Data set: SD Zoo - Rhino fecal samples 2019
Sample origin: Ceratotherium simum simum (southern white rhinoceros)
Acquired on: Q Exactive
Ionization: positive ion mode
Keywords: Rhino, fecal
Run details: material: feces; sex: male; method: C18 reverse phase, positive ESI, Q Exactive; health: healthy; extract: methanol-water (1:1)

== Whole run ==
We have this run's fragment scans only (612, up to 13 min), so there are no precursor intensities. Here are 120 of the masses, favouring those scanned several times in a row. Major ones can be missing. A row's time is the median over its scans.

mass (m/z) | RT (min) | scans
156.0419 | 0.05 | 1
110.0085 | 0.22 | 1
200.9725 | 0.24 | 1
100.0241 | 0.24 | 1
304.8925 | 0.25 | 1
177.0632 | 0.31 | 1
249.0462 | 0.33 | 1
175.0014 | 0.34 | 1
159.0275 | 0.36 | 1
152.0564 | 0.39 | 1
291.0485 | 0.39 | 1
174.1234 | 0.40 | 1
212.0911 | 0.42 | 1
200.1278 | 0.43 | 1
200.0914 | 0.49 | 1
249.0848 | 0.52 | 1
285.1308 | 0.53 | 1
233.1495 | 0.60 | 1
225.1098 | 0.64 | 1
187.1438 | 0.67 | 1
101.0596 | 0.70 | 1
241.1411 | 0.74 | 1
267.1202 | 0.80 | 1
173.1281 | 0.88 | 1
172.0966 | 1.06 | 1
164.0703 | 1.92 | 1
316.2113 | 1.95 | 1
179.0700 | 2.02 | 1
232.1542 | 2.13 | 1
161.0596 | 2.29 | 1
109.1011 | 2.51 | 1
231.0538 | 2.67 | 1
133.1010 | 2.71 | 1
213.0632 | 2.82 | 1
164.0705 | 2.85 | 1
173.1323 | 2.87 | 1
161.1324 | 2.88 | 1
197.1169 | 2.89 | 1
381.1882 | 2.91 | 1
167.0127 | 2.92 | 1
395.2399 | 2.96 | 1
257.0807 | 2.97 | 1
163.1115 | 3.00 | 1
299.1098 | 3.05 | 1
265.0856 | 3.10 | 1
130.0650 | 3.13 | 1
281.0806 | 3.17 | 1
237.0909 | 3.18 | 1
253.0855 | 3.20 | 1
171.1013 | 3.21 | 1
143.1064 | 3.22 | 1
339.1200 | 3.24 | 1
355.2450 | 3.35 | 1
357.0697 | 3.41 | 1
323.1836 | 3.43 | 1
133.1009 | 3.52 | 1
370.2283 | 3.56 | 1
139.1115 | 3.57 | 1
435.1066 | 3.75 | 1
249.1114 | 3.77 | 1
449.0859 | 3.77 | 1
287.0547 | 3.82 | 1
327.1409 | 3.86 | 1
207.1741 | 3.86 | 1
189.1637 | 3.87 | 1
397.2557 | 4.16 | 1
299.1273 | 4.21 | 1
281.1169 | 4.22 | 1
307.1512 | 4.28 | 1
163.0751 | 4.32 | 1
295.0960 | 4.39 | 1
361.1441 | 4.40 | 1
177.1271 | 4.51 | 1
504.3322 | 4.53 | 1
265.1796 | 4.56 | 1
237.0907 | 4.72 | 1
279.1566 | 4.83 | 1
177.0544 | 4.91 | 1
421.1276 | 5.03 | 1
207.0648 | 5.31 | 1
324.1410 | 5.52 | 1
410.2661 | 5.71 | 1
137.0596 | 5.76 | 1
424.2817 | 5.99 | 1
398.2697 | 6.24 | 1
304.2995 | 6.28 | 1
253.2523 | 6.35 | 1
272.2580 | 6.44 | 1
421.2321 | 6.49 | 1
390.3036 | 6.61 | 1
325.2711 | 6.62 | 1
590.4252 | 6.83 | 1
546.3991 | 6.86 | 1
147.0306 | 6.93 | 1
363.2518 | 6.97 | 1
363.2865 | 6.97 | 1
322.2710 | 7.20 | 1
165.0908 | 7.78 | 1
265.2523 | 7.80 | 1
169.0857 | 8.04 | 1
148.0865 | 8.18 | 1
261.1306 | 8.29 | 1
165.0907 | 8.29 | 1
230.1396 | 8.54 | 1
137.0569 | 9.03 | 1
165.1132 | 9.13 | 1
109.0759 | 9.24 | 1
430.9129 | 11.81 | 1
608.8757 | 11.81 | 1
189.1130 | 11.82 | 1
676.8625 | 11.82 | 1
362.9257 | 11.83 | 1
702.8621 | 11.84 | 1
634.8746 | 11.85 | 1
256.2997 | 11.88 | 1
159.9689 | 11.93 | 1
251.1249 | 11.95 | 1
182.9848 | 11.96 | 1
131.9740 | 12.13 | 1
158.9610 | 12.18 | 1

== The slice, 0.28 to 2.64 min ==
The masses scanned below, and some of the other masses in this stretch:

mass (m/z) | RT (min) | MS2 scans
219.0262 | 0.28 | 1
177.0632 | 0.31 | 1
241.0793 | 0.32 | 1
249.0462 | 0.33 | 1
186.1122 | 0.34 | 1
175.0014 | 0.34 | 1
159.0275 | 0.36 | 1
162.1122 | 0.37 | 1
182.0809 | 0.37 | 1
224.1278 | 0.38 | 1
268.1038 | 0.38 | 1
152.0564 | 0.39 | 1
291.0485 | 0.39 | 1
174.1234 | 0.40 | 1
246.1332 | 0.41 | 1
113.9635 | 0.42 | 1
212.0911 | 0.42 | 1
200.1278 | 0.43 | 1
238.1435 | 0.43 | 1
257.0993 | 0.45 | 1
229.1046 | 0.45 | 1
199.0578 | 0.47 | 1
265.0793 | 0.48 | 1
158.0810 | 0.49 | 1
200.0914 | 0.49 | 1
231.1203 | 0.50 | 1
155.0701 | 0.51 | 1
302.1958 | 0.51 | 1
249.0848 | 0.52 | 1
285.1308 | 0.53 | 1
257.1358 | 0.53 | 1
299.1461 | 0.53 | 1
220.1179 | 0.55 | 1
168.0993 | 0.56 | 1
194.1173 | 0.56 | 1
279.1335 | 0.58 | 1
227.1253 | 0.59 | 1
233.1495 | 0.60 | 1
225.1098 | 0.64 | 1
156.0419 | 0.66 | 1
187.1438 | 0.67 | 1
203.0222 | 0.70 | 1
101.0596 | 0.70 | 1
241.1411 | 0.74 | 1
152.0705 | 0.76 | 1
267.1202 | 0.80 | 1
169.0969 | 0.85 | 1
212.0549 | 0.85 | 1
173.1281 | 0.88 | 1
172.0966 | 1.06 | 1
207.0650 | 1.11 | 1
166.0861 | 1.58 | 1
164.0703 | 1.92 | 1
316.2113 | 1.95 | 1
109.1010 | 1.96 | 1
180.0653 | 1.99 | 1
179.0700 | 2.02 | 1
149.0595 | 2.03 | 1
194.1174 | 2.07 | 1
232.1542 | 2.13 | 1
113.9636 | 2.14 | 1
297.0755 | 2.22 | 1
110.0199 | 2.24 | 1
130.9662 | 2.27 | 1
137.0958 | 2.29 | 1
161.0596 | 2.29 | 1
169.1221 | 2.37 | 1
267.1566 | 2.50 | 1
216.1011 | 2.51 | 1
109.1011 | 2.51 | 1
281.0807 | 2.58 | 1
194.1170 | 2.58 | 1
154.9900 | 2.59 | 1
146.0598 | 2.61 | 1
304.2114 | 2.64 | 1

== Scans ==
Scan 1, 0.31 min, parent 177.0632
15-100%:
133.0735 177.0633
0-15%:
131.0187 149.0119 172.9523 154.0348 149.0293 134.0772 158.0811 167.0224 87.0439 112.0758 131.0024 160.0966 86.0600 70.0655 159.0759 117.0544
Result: Ion C7H10N2NaO2+, likely [M+Na]+ of C7H10N2O2; structure open. Another ion of the same compound would help confirm this.
Fragment ions: 133.0735: C6H10N2Na+ (loss of CO2) | 177.0633: C7H10N2NaO2+ (precursor)

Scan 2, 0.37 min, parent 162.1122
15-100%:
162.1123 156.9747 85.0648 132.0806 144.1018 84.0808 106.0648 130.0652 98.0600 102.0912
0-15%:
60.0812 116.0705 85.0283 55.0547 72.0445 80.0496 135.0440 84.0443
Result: Composition C7H16NO3+; not identified further.
Fragment ions: 55.0547: C4H7+ | 60.0812: C3H10N+ | 72.0445: C3H6NO+ (loss of C4H10O2) | 80.0496: C5H6N+ | 84.0443: C4H6NO+ | 84.0808: C5H10N+ (loss of C2H6O3) | 85.0283: C4H5O2+ | 85.0648: C5H9O+ (loss of C2H7NO2) | 98.0600: C5H8NO+ | 102.0912: C5H12NO+ (loss of C2H4O2) | 116.0705: C5H10NO2+ (loss of C2H6O) | 144.1018: C7H14NO2+ (loss of H2O) | 162.1123: C7H16NO3+ (precursor)

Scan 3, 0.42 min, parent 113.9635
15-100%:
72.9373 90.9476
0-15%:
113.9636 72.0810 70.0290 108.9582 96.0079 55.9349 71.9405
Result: Likely iron adduct ion: FeC2H4NO+.

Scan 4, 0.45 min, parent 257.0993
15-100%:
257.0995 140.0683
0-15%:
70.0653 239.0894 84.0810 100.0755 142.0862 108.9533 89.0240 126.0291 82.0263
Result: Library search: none. Formula: undetermined. Losses from the precursor: H2O to 239.0894. Fragments with one fitting formula: 100.0755 C5H10NO+, 84.0810 C5H10N+, 70.0653 C4H8N+. Possible markers: 84.0810 (lysine or pipecolate immonium), 70.0653 (proline immonium).

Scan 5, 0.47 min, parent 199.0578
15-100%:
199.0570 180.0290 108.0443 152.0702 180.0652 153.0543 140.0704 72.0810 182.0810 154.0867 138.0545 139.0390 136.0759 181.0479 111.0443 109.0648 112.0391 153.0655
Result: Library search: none. Formula: undetermined. Losses from the precursor: H2O to 181.0479. Fragments with one fitting formula: 153.0655 C7H9N2O2+, 153.0543 C8H9O3+, 108.0443 C6H6NO+.

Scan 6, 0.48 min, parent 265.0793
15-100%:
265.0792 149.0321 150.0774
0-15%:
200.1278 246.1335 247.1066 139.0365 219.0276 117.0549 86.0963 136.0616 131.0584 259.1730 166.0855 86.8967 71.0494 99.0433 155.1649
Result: Tentatively Thymidine, Cc1cn(C2CC(O)C(CO)O2)c(=O)[nH]c1=O (C10H14N2O5, [M+Na]+).
Chance of each structure for C10H14N2O5 [M+Na]+: Thymidine, Cc1cn(C2CC(O)C(CO)O2)c(=O)[nH]c1=O (0.51) | Cc1cn(C2OCC(O)C2CO)c(=O)nc1O (0.07) | not listed (0.42)
Fragment ions: 139.0365: C5H8NaO3+ | 149.0321: C5H6N2NaO2+ | 265.0792: C10H14N2NaO5+ (precursor)

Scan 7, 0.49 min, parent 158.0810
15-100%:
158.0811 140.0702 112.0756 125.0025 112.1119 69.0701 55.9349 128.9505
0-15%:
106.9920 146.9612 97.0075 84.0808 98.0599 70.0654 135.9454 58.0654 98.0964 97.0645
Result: Ion C7H12NO3+, likely [M+H]+ of C7H11NO3; structure open.
Fragment ions: 58.0654: C3H8N+ | 69.0701: C5H9+ (loss of C2H3NO3) | 70.0654: C4H8N+ (loss of C3H4O3) | 84.0808: C5H10N+ (loss of C2H2O3) | 97.0645: C6H9O+ (loss of CH3NO2) | 98.0599: C5H8NO+ (loss of C2H4O2) | 112.0756: C6H10NO+ (loss of CH2O2) | 140.0702: C7H10NO2+ (loss of H2O) | 158.0811: C7H12NO3+ (precursor)

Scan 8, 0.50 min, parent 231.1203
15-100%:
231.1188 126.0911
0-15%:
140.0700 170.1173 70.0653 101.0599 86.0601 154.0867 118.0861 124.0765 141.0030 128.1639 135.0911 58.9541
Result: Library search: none. Formula: undetermined. Fragments with one fitting formula: 135.0911 C8H11N2+, 126.0911 C7H12NO+, 86.0601 C4H8NO+, 70.0653 C4H8N+. Possible markers: 70.0653 (proline immonium).

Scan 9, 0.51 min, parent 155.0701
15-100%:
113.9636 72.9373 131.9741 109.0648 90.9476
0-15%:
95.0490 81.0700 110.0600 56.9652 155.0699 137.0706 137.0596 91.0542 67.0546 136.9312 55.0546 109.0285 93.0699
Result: Composition C8H11O3+; not identified further. Some main peaks are unassigned, so the spectrum may be mixed.

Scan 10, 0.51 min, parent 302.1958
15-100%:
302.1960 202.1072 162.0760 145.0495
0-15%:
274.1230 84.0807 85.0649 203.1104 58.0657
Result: Likely CC1(C)CC(O)CC(C)(C)N1CCOC(=O)CCC(=O)O (C15H27NO5, [M+H]+).
Chance of each structure for C15H27NO5 [M+H]+: CC1(C)CC(O)CC(C)(C)N1CCOC(=O)CCC(=O)O (0.73) | not listed (0.27)
Fragment ions: 84.0807: C5H10N+ tetrahydropyridinium (piperidine type) | 85.0649: C5H9O+ | 145.0495: C6H9O4+ (piece *CCOC(=O)CCC(=O)O) | 162.0760: C6H12NO4+ | 202.1072: C9H16NO4+ | 302.1960: C15H28NO5+ (precursor)

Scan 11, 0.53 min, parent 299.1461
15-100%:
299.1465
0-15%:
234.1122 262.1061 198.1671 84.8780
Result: Ion formula probably C11H19N6O4+. Another ion of the same compound would help confirm this.

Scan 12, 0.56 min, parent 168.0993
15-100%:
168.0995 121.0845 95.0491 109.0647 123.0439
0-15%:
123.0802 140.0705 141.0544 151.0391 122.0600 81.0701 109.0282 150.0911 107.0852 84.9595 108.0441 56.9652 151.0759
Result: Composition C7H15NNaO2+; not identified further. Another ion of the same compound would help confirm this.

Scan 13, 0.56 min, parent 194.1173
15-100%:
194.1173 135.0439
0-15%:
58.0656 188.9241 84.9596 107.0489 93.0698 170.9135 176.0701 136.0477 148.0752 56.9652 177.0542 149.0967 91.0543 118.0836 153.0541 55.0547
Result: Tentatively (4-carboxyphenyl)methyl-trimethylazanium, C[N+](C)(C)Cc1ccc(C(=O)O)cc1 (C11H16NO2, [M]+).
Chance of each structure for C11H16NO2 [M]+: (4-carboxyphenyl)methyl-trimethylazanium, C[N+](C)(C)Cc1ccc(C(=O)O)cc1 (0.55) | (3-carboxyphenyl)methyl-trimethylazanium, C[N+](C)(C)Cc1cccc(C(=O)O)c1 (0.06) | not listed (0.39)
Fragment ions: 58.0656: C3H8N+ | 93.0698: C7H9+ | 107.0489: C7H7O+ (loss of C4H9NO) | 135.0439: C8H7O2+ (loss of C3H9N) | 194.1173: C11H16NO2+ (precursor)

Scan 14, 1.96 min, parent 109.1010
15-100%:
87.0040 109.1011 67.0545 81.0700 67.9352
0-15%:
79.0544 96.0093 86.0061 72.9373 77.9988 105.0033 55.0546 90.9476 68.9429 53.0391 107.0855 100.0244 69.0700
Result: Composition C8H13+; not identified further. Possibly formed in the source.

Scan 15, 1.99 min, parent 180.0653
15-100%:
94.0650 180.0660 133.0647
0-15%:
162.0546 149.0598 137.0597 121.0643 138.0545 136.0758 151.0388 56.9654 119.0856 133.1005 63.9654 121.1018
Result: Likely 4-Acetamidobenzoic acid, CC(=O)Nc1ccc(C(=O)O)cc1 (C9H9NO3, [M+H]+).
Chance of each structure for C9H9NO3 [M+H]+: 4-Acetamidobenzoic acid, CC(=O)Nc1ccc(C(=O)O)cc1 (0.84) | not listed (0.16)
Fragment ions: 94.0650: C6H8N+ (loss of C3H2O3) | 121.0643: C8H9O+ (loss of CHNO2) | 136.0758: C8H10NO+ (loss of CO2) | 137.0597: C8H9O2+ (loss of HNCO) | 138.0545: C7H8NO2+ (loss of C2H2O) | 151.0388: C8H7O3+ (loss of CH3N) | 162.0546: C9H8NO2+ (loss of H2O) | 180.0660: C9H10NO3+ (precursor)

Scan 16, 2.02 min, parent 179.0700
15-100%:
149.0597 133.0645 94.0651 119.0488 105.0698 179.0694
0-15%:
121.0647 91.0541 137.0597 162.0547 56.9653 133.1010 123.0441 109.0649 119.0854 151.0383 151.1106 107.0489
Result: Ion C10H11O3+, likely [M+H]+ of C10H10O3; structure open.
Chance of each structure for C10H10O3 [M+H]+: 2-Oxo-4-phenylbutyric acid, O=C(O)C(=O)CCc1ccccc1 (0.26) | not listed (0.74)
Fragment ions: 91.0541: C7H7+ (loss of C3H4O3) | 105.0698: C8H9+ (loss of C2H2O3) | 107.0489: C7H7O+ (loss of C3H4O2) | 109.0649: C7H9O+ (loss of C3H2O2) | 119.0488: C8H7O+ (loss of C2H4O2) | 121.0647: C8H9O+ (loss of C2H2O2) | 123.0441: C7H7O2+ (loss of C3H4O) | 133.0645: C9H9O+ (loss of CH2O2) | 137.0597: C8H9O2+ (loss of C2H2O) | 149.0597: C9H9O2+ (loss of CH2O) | 151.0383: C8H7O3+ (loss of C2H4) | 179.0694: C10H11O3+ (precursor)

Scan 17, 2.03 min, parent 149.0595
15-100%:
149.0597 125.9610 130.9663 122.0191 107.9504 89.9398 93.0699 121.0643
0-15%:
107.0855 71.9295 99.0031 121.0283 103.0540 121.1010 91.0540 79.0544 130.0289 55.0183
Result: Ion formula probably C9H9O2+.

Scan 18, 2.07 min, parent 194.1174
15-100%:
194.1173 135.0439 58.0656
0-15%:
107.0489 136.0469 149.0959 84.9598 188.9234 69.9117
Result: Tentatively (4-carboxyphenyl)methyl-trimethylazanium, C[N+](C)(C)Cc1ccc(C(=O)O)cc1 (C11H16NO2, [M]+).
Chance of each structure for C11H16NO2 [M]+: (4-carboxyphenyl)methyl-trimethylazanium, C[N+](C)(C)Cc1ccc(C(=O)O)cc1 (0.57) | (3-carboxyphenyl)methyl-trimethylazanium, C[N+](C)(C)Cc1cccc(C(=O)O)c1 (0.06) | not listed (0.37)
Fragment ions: 58.0656: C3H8N+ | 107.0489: C7H7O+ (loss of C4H9NO) | 135.0439: C8H7O2+ (loss of C3H9N) | 149.0959: C10H13O+ (loss of CH3NO) | 194.1173: C11H16NO2+ (precursor)

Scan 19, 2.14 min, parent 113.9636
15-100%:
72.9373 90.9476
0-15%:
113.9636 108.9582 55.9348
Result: Likely iron adduct ion: FeC2H4NO+.

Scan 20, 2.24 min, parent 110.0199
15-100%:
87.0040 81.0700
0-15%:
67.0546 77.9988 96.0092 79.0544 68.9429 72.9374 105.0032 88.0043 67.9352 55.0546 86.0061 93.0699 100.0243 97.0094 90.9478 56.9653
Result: Likely inorganic or metal-containing ion. This scan alone may not settle the call.

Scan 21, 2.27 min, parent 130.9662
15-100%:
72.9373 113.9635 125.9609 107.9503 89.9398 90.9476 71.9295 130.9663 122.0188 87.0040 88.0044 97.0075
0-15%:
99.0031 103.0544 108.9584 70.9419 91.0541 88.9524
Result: Likely iron adduct ion: FeC2H5NO2+.

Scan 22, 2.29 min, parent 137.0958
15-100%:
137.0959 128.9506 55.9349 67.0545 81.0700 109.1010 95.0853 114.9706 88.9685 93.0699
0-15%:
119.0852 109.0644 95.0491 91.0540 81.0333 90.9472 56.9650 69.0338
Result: Composition C9H13O+; not identified further.

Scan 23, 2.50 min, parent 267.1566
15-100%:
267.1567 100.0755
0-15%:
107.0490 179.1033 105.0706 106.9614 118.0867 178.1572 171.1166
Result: Ion formula probably C13H24NaO4+. This scan alone may not settle the call.

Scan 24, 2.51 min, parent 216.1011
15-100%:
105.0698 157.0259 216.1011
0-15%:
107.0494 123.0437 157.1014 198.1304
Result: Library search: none. Formula: undetermined. Fragments with one fitting formula: 157.1014 C12H13+, 123.0437 C7H7O2+, 107.0494 C7H7O+, 105.0698 C8H9+.

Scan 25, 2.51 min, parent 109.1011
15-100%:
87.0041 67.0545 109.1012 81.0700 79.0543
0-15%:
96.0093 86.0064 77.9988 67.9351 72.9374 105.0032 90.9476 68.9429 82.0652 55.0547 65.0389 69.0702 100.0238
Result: Composition C8H13+; not identified further. This scan alone may not settle the call.

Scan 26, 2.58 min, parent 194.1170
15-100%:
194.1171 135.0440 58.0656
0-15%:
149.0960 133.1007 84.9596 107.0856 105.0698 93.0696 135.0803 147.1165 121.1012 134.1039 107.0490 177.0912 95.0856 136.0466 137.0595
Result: Tentatively (4-carboxyphenyl)methyl-trimethylazanium, C[N+](C)(C)Cc1ccc(C(=O)O)cc1 (C11H16NO2, [M]+).
Chance of each structure for C11H16NO2 [M]+: (4-carboxyphenyl)methyl-trimethylazanium, C[N+](C)(C)Cc1ccc(C(=O)O)cc1 (0.53) | (3-carboxyphenyl)methyl-trimethylazanium, C[N+](C)(C)Cc1cccc(C(=O)O)c1 (0.06) | not listed (0.41)
Fragment ions: 58.0656: C3H8N+ | 93.0696: C7H9+ | 105.0698: C8H9+ (loss of C3H7NO2) | 107.0856: C8H11+ (loss of C3H5NO2) | 121.1012: C9H13+ (loss of C2H3NO2) | 133.1007: C10H13+ (loss of CH3NO2) | 135.0440: C8H7O2+ (loss of C3H9N) | 135.0803: C9H11O+ (loss of C2H5NO) | 149.0960: C10H13O+ (loss of CH3NO) | 194.1171: C11H16NO2+ (precursor)

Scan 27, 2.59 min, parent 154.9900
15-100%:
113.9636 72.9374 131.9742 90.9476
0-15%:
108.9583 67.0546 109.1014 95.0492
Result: Likely inorganic or metal-containing ion.

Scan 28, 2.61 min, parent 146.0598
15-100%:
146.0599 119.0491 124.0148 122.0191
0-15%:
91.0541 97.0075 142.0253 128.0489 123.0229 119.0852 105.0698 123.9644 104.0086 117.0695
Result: Composition C9H8NO+; not identified further.

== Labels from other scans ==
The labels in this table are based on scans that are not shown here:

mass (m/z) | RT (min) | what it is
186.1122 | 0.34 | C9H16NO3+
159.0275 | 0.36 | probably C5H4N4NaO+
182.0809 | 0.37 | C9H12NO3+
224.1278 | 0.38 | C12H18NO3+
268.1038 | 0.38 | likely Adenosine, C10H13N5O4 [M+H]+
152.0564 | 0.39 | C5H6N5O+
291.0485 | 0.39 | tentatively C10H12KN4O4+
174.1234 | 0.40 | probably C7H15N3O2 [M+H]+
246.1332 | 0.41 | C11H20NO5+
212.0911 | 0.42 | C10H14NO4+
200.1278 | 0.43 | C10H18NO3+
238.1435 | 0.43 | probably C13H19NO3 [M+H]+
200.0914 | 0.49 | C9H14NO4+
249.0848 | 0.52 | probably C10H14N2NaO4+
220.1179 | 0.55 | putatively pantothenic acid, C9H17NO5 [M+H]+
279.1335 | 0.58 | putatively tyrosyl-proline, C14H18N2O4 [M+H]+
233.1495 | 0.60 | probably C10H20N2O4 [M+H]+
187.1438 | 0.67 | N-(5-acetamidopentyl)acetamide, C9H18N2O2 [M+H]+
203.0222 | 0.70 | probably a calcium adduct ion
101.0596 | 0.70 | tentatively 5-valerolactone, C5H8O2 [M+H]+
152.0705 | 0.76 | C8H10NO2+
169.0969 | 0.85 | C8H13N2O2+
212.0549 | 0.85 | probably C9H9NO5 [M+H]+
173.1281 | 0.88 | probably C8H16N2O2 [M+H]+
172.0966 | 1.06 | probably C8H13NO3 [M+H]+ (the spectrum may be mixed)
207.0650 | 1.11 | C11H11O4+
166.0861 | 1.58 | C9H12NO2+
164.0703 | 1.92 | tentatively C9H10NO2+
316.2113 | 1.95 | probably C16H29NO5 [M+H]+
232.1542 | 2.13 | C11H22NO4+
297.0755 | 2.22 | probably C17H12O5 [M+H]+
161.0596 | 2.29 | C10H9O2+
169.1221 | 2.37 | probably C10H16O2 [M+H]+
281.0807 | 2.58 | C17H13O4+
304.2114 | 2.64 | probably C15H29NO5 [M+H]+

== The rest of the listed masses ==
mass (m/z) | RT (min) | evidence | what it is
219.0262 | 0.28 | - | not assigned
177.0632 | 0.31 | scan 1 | probably C7H10N2O2 [M+Na]+
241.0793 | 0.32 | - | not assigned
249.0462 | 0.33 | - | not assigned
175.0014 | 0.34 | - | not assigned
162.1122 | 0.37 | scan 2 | C7H16NO3+
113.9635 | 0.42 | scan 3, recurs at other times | probably an iron adduct ion (perhaps background, or a peak's tail)
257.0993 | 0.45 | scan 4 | not assigned
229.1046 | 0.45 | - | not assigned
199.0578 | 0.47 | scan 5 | not assigned
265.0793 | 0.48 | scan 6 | tentatively Thymidine, C10H14N2O5 [M+Na]+
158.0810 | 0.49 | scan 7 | probably C7H11NO3 [M+H]+
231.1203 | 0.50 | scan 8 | not assigned
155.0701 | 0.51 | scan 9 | probably C8H11O3+ (the spectrum may be mixed)
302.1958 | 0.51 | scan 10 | likely CC1(C)CC(O)CC(C)(C)N1CCOC(=O)CCC(=O)O, C15H27NO5 [M+H]+, usually a lab contaminant
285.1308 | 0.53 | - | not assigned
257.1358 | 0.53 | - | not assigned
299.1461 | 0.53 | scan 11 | tentatively C11H19N6O4+
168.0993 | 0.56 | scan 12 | probably C7H15NNaO2+
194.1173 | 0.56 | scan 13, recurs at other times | tentatively (4-carboxyphenyl)methyl-trimethylazanium, C11H16NO2 [M]+, usually a lab contaminant (perhaps background, or a peak's tail)
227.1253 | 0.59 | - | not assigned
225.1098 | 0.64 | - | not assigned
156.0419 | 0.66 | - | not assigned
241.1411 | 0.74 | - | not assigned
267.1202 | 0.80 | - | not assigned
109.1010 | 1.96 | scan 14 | probably C8H13+
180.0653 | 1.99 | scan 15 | likely 4-Acetamidobenzoic acid, C9H9NO3 [M+H]+
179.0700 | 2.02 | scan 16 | probably C10H10O3 [M+H]+
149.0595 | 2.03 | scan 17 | tentatively C9H9O2+
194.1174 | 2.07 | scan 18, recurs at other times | tentatively (4-carboxyphenyl)methyl-trimethylazanium, C11H16NO2 [M]+, usually a lab contaminant (perhaps background, or a peak's tail)
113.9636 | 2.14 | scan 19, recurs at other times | probably an iron adduct ion (perhaps background, or a peak's tail)
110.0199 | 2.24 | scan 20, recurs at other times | probably an inorganic or metal-containing ion (perhaps background, or a peak's tail)
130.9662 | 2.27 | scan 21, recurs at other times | probably an iron adduct ion (perhaps background, or a peak's tail)
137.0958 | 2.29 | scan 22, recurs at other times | probably C9H13O+ (perhaps background, or a peak's tail)
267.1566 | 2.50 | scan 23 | tentatively C13H24NaO4+
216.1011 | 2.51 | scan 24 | not assigned
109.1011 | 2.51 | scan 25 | probably C8H13+
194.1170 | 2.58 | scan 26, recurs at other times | tentatively (4-carboxyphenyl)methyl-trimethylazanium, C11H16NO2 [M]+, usually a lab contaminant (perhaps background, or a peak's tail)
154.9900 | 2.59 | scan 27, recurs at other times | probably an inorganic or metal-containing ion (perhaps background, or a peak's tail)
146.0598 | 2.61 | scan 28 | probably C9H8NO+